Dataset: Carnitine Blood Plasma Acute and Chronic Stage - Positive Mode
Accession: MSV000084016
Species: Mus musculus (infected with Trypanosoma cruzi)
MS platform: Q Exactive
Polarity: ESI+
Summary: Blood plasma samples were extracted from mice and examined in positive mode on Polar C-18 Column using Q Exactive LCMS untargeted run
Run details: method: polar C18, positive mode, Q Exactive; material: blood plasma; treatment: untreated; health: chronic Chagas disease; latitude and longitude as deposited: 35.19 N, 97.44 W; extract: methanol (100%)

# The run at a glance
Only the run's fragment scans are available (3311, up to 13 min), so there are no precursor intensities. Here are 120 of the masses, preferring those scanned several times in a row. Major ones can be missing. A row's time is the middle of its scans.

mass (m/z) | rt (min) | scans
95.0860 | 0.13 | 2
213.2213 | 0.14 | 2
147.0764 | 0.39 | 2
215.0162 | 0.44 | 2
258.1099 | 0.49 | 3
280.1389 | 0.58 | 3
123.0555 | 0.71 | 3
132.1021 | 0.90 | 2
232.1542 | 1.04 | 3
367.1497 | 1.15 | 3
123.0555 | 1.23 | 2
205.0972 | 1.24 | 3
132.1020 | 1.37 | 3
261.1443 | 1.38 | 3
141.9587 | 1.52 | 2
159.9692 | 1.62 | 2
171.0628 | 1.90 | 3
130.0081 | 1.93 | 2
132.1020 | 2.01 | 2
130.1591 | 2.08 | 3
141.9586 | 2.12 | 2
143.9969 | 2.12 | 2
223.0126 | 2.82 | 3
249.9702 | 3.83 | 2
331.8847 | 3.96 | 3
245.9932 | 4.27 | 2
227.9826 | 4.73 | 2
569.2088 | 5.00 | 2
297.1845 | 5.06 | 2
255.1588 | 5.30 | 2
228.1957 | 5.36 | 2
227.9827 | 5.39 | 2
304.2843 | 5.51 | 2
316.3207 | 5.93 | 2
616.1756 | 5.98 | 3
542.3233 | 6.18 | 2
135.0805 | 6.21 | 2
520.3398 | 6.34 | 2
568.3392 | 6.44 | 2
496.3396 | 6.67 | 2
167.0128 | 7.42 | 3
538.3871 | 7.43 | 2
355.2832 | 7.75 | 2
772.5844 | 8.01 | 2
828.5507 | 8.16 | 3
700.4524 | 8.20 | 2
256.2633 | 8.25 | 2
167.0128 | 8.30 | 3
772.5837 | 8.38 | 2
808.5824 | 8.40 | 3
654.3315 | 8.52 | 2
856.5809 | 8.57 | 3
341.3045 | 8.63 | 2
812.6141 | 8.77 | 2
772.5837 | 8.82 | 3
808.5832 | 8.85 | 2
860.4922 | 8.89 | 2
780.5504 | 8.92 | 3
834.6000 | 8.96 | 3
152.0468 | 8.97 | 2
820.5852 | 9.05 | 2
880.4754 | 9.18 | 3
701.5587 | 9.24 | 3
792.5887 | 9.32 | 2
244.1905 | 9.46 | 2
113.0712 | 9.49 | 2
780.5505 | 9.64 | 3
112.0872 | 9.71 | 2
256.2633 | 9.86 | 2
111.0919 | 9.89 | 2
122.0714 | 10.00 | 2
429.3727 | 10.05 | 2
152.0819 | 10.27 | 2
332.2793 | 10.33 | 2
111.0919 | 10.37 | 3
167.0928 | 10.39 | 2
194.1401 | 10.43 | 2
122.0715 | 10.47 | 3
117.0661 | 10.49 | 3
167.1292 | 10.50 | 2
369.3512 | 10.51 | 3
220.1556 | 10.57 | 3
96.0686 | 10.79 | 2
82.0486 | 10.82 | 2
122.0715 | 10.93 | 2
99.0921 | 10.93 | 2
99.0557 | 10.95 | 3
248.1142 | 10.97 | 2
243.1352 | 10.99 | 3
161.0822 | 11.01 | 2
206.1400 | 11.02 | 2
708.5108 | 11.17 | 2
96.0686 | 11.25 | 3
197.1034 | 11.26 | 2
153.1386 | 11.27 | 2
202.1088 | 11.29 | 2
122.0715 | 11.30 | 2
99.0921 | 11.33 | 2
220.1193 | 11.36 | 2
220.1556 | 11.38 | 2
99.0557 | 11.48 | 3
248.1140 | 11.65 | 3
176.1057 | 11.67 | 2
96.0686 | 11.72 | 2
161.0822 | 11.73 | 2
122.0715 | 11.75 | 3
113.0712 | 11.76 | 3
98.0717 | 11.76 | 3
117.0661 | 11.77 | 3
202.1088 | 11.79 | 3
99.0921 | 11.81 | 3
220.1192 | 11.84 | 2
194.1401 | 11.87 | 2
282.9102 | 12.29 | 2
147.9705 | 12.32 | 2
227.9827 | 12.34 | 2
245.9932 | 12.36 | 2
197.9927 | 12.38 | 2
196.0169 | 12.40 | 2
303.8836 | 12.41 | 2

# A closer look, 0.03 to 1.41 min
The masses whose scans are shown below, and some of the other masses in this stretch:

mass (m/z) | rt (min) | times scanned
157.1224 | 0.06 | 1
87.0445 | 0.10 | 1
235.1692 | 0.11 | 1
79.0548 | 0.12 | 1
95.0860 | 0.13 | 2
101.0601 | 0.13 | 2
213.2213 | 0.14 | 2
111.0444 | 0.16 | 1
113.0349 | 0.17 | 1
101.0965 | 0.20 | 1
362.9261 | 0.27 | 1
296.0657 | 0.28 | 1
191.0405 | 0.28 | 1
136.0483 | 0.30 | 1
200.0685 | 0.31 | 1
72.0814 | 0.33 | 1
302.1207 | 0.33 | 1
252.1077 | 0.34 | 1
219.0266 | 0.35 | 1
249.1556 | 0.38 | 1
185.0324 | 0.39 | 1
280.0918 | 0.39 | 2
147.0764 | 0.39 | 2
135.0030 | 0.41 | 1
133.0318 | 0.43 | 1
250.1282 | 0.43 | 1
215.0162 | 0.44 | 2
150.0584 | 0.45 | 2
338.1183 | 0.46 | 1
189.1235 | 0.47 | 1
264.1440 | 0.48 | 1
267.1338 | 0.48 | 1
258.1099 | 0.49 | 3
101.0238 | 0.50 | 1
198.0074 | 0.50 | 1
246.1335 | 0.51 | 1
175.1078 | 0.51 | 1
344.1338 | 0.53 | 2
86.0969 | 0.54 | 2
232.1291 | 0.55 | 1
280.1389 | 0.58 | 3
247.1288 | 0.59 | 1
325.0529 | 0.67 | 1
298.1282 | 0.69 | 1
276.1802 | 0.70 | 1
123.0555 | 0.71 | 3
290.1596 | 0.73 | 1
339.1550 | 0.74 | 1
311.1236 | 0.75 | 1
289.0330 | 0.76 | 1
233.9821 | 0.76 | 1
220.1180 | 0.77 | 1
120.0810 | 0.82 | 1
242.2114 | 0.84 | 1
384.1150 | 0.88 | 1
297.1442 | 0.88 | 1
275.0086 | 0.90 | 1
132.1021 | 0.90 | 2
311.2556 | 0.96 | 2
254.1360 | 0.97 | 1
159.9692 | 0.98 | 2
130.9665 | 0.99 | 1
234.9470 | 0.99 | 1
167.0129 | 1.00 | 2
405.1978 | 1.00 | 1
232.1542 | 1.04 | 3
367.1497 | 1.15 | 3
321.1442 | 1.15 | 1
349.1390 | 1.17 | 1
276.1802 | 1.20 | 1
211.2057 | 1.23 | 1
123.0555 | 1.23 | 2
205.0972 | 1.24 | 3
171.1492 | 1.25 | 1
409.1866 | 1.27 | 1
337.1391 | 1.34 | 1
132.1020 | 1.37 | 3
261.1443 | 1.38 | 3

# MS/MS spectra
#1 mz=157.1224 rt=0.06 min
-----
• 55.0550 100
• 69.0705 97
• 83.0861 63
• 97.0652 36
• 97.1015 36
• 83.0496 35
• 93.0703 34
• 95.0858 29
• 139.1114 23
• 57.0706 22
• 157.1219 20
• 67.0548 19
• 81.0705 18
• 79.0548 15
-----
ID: Fragments: 97.0652 C6H9O+, 83.0861 C6H11+, 69.0705 C5H9+, 55.0550 C4H7+. Likely formula C9H16O2 ([M+H]+, ion C9H17O2+). Estimated probability 0.97. Class: Lactones.
Possible structures for C9H16O2 [M+H]+ (probability): Hept-trans-2-en-1-yl acetate, CCCCC=CCOC(C)=O, p=0.07; hex-2-en-1-yl propanoate, CCCC=CCOC(=O)CC, p=0.06; Delta-nonalactone, CCCCC1CCCC(=O)O1, p=0.04; Allyl hexanoate, C=CCOC(=O)CCCCC, p=0.03; other, p=0.80

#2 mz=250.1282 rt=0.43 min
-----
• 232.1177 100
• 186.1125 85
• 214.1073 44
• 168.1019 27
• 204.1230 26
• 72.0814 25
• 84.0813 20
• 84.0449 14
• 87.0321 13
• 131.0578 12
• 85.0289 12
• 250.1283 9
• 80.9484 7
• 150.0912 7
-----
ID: Fragment formulas: 232.1177 C10H18NO5+, 214.1073 C10H16NO4+, 186.1125 C9H16NO3+. Likely formula C10H19NO6 ([M+H]+, ion C10H20NO6+). Estimated probability 0.97. Class: Carboxylic acids and derivatives.
Possible structures for C10H19NO6 [M+H]+ (probability): CC(C)C(NCC1(O)OCC(O)C1O)C(=O)O (in silico), p=0.14; CC(C)C(NCC(=O)C(O)C(O)CO)C(=O)O, p=0.13; O=C(O)CCCCNCC1(O)OCC(O)C1O, p=0.04; other, p=0.69

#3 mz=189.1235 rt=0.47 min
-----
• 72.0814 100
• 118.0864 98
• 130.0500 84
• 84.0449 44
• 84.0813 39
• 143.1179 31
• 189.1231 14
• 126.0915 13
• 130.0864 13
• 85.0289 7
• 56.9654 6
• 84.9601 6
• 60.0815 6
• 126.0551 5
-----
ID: Likely formula C8H16N2O3 ([M+H]+, ion C8H17N2O3+). Estimated probability 0.93.
Possible structures for C8H16N2O3 [M+H]+ (probability): Ala-Val, CC(N)C(=O)NC(C(=O)O)C(C)C, p=0.14; 2-(3-aminopropanoylamino)-3-methylbutanoic acid, CC(C)C(NC(=O)CCN)C(=O)O, p=0.04; other, p=0.82

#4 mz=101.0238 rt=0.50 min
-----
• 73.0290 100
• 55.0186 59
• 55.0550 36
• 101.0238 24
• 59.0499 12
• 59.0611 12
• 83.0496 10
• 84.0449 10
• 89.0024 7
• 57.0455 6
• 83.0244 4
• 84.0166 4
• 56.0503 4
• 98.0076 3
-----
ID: Fragment formulas: 73.0290 C3H5O2+, 55.0186 C3H3O+. Composition C4H5O3+; not identified further. Estimated probability 1.00.

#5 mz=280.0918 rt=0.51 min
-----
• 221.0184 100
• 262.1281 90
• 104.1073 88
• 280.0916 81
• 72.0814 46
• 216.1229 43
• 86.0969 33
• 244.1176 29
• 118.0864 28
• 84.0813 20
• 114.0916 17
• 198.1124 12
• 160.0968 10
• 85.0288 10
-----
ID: Assigned ions: 221.0184 C5H11NaO6P+, 104.1073 C5H14NO+, 72.0814 C4H10N+. Tentatively Glycero-3-phosphocholine, C[N+](C)(C)CCOP(=O)([O-])OCC(O)CO (C8H20NO6P, [M+Na]+). Estimated probability 0.61. Class: Glycerophospholipids.
Possible structures for C8H20NO6P [M+Na]+ (probability): Glycero-3-phosphocholine, C[N+](C)(C)CCOP(=O)([O-])OCC(O)CO, p=0.61; beta-glycerylphosphocholine, C[N+](C)(C)CCOP(=O)([O-])OC(CO)CO, p=0.08; other, p=0.31

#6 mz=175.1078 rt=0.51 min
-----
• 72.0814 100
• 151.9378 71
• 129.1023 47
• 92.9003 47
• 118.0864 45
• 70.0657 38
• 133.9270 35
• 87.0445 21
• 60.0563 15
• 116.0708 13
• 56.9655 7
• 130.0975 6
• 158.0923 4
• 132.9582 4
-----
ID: Fragment formulas: 129.1023 C6H13N2O+, 72.0814 C4H10N+. Composition C7H15N2O3+; not identified further. Estimated probability 1.00. Class: Carboxylic acids and derivatives. May be an in-source fragment.

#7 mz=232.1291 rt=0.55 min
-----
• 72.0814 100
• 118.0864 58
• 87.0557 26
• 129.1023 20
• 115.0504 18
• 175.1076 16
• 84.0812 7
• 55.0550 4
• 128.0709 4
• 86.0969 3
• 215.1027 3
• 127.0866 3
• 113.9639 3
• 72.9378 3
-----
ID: Assigned product ions: 129.1023 C6H13N2O+, 118.0864 C5H12NO2+, 87.0557 C3H7N2O+, 72.0814 C4H10N+. Tentatively Gly-Gly-Val, CC(C)C(NC(=O)CNC(=O)CN)C(=O)O or a related isomer (C9H17N3O4, [M+H]+). Estimated probability 0.64. Class: Carboxylic acids and derivatives.

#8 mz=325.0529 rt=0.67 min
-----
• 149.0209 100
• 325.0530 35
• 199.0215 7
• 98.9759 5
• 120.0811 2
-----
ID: Fragment formulas: 199.0215 C6H8NaO6+, 149.0209 C6H6NaO3+. Likely formula C12H14O9 ([M+Na]+, ion C12H14NaO9+). Estimated probability 0.96.

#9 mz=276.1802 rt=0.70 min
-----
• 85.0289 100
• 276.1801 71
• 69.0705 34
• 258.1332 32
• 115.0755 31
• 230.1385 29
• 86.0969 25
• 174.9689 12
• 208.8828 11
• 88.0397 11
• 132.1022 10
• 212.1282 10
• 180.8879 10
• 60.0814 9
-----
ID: Assigned ions: 230.1385 C11H20NO4+, 115.0755 C6H11O2+, 85.0289 C4H5O2+, 69.0705 C5H9+. Lipid: CAR 6:0;O (C13H25NO5, [M+H]+).

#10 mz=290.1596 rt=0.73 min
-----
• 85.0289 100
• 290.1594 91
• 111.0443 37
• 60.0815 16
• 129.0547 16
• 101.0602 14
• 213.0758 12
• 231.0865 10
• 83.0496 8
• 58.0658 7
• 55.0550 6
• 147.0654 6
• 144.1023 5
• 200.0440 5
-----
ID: Marker ions: 85.0289 acylcarnitine marker, 60.0815 protonated trimethylamine. [M+H]+ of CAR 6:1;O2, C13H23NO6; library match, given at the level the spectrum supports. Only the carbons, unsaturation and extra oxygens of the chain are known.

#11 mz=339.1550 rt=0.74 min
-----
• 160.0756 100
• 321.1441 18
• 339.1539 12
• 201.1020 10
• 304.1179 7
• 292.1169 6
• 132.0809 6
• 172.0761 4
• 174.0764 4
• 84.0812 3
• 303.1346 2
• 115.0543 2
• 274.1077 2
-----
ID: Peaks explained: 321.1441 C16H21N2O5+, 304.1179 C16H18NO5+, 201.1020 C12H13N2O+, 160.0756 C10H10NO+. Likely formula C16H22N2O6 ([M+H]+, ion C16H23N2O6+). Estimated probability 1.00.
Possible structures for C16H22N2O6 [M+H]+ (probability): Oc1ccc2[nH]cc(CCNCC3(O)OCC(O)C(O)C3O)c2c1, p=0.11; OCC1OC(O)C(NCCc2c[nH]c3ccc(O)cc23)C(O)C1O (in silico), p=0.04; OCC1OC(NCCc2c[nH]c3ccc(O)cc23)C(O)C(O)C1O (in silico), p=0.04; other, p=0.81

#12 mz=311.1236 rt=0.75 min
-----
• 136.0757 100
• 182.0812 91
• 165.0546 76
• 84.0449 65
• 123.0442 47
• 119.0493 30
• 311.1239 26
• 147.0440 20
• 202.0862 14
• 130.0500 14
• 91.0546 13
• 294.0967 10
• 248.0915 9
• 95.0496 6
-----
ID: Assigned product ions: 182.0812 C9H12NO3+, 165.0546 C9H9O3+, 136.0757 C8H10NO+, 123.0442 C7H7O2+, 119.0493 C8H7O+, 84.0449 C4H6NO+. [M+H]+, C14H18N2O6, c1(O)ccc(CC(NC(=O)CCC(N)C(=O)O)C(=O)O)cc1, Glutamyltyrosine [level 2]

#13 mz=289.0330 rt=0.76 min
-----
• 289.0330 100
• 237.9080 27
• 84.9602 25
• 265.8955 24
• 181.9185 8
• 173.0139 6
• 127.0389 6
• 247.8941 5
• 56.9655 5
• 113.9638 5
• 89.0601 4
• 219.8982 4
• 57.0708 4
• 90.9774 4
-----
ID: Reads as inorganic or metal-containing ion. Estimated probability 0.65.

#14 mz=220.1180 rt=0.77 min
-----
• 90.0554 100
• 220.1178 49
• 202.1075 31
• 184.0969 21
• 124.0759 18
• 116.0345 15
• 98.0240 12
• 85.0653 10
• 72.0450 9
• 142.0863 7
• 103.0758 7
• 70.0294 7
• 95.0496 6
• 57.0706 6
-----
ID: Fragment formulas: 202.1075 C9H16NO4+, 184.0969 C9H14NO3+, 90.0554 C3H8NO2+. Neutral formula C9H17NO5 ([M+H]+); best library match pantothenic acid, SMILES CC(C)(CO)C(O)C(=O)NCCC(=O)O. Compound class: Organic oxygen compounds / Organooxygen compounds.

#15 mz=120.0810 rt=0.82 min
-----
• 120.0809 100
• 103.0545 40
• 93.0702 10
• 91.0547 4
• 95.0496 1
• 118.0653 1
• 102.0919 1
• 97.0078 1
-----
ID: Fragment formulas: 103.0545 C8H7+, 93.0702 C7H9+, 91.0547 C7H7+. Composition C8H10N+; not identified further. Estimated probability 1.00.

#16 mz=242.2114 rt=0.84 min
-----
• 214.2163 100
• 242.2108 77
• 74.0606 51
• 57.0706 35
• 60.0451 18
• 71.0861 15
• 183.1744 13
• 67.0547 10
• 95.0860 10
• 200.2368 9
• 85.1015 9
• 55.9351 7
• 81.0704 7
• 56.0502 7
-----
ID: Assigned ions: 214.2163 C13H28NO+, 183.1744 C12H23O+, 74.0606 C3H8NO+, 71.0861 C5H11+, 60.0451 C2H6NO+, 57.0706 C4H9+. Composition C14H28NO2+; not identified further. Estimated probability 0.97.

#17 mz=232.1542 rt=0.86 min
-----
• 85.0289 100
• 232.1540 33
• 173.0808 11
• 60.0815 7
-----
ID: Assigned ions: 173.0808 C8H13O4+, 85.0289 C4H5O2+, 60.0815 C3H10N+. Fragments are those of a acylcarnitine. Mass fits CAR 4:0, C11H21NO4, as [M+H]+.

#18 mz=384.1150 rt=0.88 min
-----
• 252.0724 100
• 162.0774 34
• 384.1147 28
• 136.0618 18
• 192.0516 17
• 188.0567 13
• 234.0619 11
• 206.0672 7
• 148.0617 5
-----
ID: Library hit: S-N6-succinyladenosine; C14H17N5O8; [M+H]+; O=C(O)CC(Nc1ncnc2c1ncn2C1OC(CO)C(O)C1O)C(=O)O. Stereochemistry is not determined.

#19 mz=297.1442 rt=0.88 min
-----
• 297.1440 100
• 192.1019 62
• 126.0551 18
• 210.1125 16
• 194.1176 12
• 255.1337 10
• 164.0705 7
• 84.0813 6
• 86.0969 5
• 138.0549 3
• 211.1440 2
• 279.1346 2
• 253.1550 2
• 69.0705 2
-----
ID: Peaks explained: 210.1125 C11H16NO3+, 194.1176 C11H16NO2+, 192.1019 C11H14NO2+, 126.0551 C6H8NO2+. Likely formula C14H20N2O5 ([M+H]+, ion C14H21N2O5+). Estimated probability 0.98. Class: Carboxylic acids and derivatives.
Possible structures for C14H20N2O5 [M+H]+ (probability): CC(=O)NC(CCCCn1cc(O)c(=O)cc1C)C(=O)O (in silico), p=0.07; CC(=O)NC(CCCCn1ccc(=O)c(O)c1C)C(=O)O (in silico), p=0.05; CC(=O)NC(CCCCNCC(=O)c1ccco1)C(=O)O (in silico), p=0.04; other, p=0.84

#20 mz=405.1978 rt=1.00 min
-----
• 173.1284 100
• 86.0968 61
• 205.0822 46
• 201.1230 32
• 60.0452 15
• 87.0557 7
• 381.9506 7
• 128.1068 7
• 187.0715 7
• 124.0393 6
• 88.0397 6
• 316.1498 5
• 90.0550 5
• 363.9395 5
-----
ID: Assigned ions: 205.0822 C7H13N2O5+, 201.1230 C9H17N2O3+, 173.1284 C8H17N2O2+, 87.0557 C3H7N2O+, 86.0968 C5H12N+, 60.0452 C2H6NO+. Likely formula C16H28N4O8 ([M+H]+, ion C16H29N4O8+). Estimated probability 1.00. Class: Polypeptides.
Possible structures for C16H28N4O8 [M+H]+ (probability): CC(C)CC(NC(=O)C(N)CO)C(=O)NC(CC(=O)O)C(=O)NC(C)C(=O)O (in silico), p=0.17; other, p=0.83

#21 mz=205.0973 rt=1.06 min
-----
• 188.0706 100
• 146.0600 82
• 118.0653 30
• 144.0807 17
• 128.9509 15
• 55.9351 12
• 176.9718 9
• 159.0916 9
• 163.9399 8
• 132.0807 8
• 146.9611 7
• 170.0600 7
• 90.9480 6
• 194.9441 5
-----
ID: Assigned ions: 188.0706 C11H10NO2+, 146.0600 C9H8NO+, 144.0807 C10H10N+, 118.0653 C8H8N+. [M+H]+ of C11H12N2O2. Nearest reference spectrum Tryptophan, NC(Cc1c[nH]c2ccccc12)C(=O)O; the fit is partial, so an isomer is as likely. Ambiguous: O=C(O)CNCc1c[nH]c2ccccc12 fits too. Compound class: Indoles and derivatives.

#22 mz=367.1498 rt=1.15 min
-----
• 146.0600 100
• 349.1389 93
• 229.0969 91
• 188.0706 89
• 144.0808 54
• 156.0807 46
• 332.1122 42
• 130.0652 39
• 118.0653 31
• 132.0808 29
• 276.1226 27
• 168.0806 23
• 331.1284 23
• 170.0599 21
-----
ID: Assigned ions: 229.0969 C13H13N2O2+, 188.0706 C11H10NO2+, 146.0600 C9H8NO+, 144.0808 C10H10N+. Level 3: C17H22N2O7 | [M+H]+ | 1-beta-D-Glucopyranosyl-L-tryptophan or isomer | NC(Cc1cn(C2OC(CO)C(O)C(O)C2O)c2ccccc12)C(=O)O. (Nucleosides, nucleotides, and analogues > Nucleoside and nucleotide analogues)

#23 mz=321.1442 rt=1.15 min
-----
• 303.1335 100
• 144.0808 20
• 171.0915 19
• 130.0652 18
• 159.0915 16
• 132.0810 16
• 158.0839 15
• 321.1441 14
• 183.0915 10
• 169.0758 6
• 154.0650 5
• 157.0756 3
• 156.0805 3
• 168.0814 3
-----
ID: Level 4: C16H20N2O5 | [M+H]+.

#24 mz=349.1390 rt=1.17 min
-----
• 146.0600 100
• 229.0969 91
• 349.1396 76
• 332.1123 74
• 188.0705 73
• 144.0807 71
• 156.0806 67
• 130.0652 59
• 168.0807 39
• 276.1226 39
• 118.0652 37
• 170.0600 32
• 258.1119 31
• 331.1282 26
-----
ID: Elutes with scan 22, and together they fit one molecule, C17H22N2O7, as [M+H]+ there and [M+H-H2O]+ here. The ion is then C17H21N2O6+.

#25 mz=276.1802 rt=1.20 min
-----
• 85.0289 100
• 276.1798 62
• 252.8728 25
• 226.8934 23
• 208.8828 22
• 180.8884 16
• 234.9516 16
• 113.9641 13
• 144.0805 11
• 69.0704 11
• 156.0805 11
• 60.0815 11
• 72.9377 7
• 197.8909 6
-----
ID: Peaks explained: 144.0805 C10H10N+, 85.0289 C4H5O2+. acylcarnitine; CAR 6:0;O; C13H25NO5; [M+H]+.

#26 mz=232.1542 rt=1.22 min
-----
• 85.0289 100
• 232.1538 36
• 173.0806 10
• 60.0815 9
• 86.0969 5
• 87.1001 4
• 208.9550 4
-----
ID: Fragment formulas: 173.0806 C8H13O4+, 85.0289 C4H5O2+, 60.0815 C3H10N+. C11H22NO4, seen as [M]+: CAR 4:0. The spectrum gives chain length, not branching or attachment site.

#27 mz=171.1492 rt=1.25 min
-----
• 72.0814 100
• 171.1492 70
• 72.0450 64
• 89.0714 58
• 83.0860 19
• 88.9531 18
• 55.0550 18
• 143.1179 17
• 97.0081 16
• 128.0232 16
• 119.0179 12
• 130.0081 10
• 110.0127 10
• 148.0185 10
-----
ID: Assigned ions: 89.0714 C3H9N2O+, 72.0814 C4H10N+, 72.0450 C3H6NO+. Likely formula C9H18N2O ([M+H]+, ion C9H19N2O+). Estimated probability 0.96.
Possible structures for C9H18N2O [M+H]+ (probability): CC(C)C(N)C(=O)N1CCCC1, p=0.08; 3-Cyclohexyl-1,1-dimethylurea, CN(C)C(=O)NC1CCCCC1, p=0.04; other, p=0.88

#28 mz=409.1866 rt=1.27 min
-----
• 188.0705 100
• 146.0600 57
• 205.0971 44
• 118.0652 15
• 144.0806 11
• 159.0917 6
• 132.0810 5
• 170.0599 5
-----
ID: This mass peaks at the same time as that of scan 21, and the two masses fit one molecule, C11H12N2O2, as [M+H]+ there and [2M+H]+ here. The ion is then C22H25N4O4+.

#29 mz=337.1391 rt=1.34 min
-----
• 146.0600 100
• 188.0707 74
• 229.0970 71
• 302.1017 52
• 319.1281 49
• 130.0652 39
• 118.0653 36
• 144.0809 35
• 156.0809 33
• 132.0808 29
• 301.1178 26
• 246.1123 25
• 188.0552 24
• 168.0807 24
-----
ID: Assigned ions: 188.0707 C11H10NO2+, 146.0600 C9H8NO+. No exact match. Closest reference: 1-beta-D-Glucopyranosyl-L-tryptophan, NC(Cc1cn(C2OC(CO)C(O)C(O)C2O)c2ccccc12)C(=O)O ([M+H]+ 367.1500), shifted by -30.0106 (-CH2O). So [M+H]+ of C16H20N2O6. Treat the relationship as a lead only.

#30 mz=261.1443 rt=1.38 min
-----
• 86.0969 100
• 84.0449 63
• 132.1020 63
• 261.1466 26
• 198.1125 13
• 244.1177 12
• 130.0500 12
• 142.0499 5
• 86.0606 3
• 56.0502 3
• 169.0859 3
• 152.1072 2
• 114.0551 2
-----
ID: Assigned product ions: 86.0969 C5H12N+, 84.0449 C4H6NO+. [M+H]+ of gamma-Glutamylleucine (C11H20N2O5); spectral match. CC(C)CC(NC(=O)CCC(N)C(=O)O)C(=O)O A positional isomer or stereoisomer could give the same spectrum.

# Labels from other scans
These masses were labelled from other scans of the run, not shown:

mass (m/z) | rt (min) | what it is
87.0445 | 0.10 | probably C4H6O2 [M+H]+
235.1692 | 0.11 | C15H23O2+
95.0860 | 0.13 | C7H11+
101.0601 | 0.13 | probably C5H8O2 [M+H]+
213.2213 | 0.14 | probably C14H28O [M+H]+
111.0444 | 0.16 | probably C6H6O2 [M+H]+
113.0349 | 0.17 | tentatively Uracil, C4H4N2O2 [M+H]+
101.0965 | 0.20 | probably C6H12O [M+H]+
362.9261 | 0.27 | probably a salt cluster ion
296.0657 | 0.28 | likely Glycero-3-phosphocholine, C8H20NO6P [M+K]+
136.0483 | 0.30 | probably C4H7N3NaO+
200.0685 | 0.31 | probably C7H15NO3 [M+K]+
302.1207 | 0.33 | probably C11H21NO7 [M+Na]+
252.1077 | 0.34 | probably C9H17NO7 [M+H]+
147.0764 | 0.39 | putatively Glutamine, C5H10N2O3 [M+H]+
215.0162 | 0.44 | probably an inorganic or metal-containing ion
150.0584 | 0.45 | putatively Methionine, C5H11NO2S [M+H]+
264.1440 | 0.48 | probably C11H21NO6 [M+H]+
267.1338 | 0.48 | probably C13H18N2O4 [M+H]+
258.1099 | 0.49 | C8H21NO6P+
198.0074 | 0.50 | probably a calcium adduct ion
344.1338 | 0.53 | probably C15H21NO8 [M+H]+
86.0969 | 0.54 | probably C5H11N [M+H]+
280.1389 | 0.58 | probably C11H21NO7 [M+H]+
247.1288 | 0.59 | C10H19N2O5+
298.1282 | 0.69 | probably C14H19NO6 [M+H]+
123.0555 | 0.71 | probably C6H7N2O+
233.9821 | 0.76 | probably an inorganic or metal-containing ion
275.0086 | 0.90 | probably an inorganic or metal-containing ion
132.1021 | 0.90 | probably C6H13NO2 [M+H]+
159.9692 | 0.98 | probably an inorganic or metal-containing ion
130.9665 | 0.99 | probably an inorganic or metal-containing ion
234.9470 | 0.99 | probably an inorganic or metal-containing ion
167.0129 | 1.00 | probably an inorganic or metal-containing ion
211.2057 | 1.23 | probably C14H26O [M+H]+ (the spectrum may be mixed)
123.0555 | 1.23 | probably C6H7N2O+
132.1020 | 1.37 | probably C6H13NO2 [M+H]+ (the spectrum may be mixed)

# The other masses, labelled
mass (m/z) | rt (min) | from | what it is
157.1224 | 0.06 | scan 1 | probably C9H16O2 [M+H]+
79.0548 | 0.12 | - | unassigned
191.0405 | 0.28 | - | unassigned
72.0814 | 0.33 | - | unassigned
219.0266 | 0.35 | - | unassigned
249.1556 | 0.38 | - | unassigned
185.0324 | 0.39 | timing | probably [M+K]+ of the molecule that gives 147.0764 (putatively Glutamine)
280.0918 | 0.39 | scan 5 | tentatively Glycero-3-phosphocholine, C8H20NO6P [M+Na]+
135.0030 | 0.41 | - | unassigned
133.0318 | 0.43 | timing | probably [M+H-NH3]+ of the molecule that gives 150.0584 (putatively Methionine)
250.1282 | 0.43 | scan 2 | probably C10H19NO6 [M+H]+
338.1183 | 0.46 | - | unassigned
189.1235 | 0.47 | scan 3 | probably C8H16N2O3 [M+H]+
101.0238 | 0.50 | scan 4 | C4H5O3+
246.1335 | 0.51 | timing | probably [M+H-H2O]+ of the molecule that gives 264.1440 (C11H21NO6)
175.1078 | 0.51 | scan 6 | C7H15N2O3+
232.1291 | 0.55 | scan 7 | tentatively Gly-Gly-Val or an isomer, C9H17N3O4 [M+H]+
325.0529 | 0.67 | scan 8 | probably C12H14O9 [M+Na]+
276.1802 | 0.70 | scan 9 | CAR 6:0;O, C13H25NO5 [M+H]+
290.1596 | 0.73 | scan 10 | putatively CAR 6:1;O2, C13H23NO6 [M+H]+
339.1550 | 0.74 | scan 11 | probably C16H22N2O6 [M+H]+
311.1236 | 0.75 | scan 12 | putatively Glutamyltyrosine, C14H18N2O6 [M+H]+
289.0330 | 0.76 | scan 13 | probably an inorganic or metal-containing ion
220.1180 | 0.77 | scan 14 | putatively pantothenic acid, C9H17NO5 [M+H]+
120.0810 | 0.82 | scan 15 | C8H10N+
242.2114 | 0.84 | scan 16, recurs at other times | C14H28NO2+ (perhaps background, or a peak's tail)
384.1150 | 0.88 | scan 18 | putatively S-N6-succinyladenosine, C14H17N5O8 [M+H]+
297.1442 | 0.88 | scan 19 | probably C14H20N2O5 [M+H]+
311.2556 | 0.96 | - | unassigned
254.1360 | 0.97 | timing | probably [M+Na]+ of the molecule that gives 232.1542 (CAR 4:0)
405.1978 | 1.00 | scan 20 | probably C16H28N4O8 [M+H]+
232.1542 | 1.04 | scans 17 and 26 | CAR 4:0, C11H21NO4 [M+H]+
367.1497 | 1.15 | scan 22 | tentatively 1-beta-D-Glucopyranosyl-L-tryptophan or an isomer, C17H22N2O7 [M+H]+
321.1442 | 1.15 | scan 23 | probably C16H20N2O5 [M+H]+
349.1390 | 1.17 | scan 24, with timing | probably [M+H-H2O]+ of the molecule that gives 367.1497 (tentatively 1-beta-D-Glucopyranosyl-L-tryptophan or an isomer)
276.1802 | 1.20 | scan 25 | CAR 6:0;O, C13H25NO5 [M+H]+
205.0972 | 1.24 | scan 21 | tentatively Tryptophan or an isomer, C11H12N2O2 [M+H]+
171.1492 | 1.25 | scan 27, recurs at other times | probably C9H18N2O [M+H]+ (perhaps background, or a peak's tail)
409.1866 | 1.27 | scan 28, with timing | probably [2M+H]+ of the molecule that gives 205.0972 (tentatively Tryptophan or an isomer)
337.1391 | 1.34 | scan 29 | probably C16H20N2O6 [M+H]+
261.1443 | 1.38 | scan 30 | putatively gamma-Glutamylleucine or an isomer, C11H20N2O5 [M+H]+

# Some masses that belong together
- At 0.39 min, 2 masses probably come from one molecule, putatively Glutamine (C5H10N2O3): 147.0764 [M+H]+ and 185.0324 [M+K]+.
- At 0.45 min, 2 masses probably come from one molecule, putatively Methionine (C5H11NO2S): 150.0584 [M+H]+ and 133.0318 [M+H-NH3]+.
- At 0.48 min, 2 masses probably come from one molecule, C11H21NO6: 264.1440 [M+H]+ and 246.1335 [M+H-H2O]+.
- At 1.04 min, 2 masses probably come from one molecule, CAR 4:0 (C11H21NO4): 232.1542 [M+H]+ and 254.1360 [M+Na]+.
- At 1.15 min, 2 masses probably come from one molecule, tentatively 1-beta-D-Glucopyranosyl-L-tryptophan or an isomer (C17H22N2O7): 367.1497 [M+H]+ and 349.1390 [M+H-H2O]+.
- At 1.24 min, 2 masses probably come from one molecule, tentatively Tryptophan or an isomer (C11H12N2O2): 205.0972 [M+H]+ and 409.1866 [2M+H]+.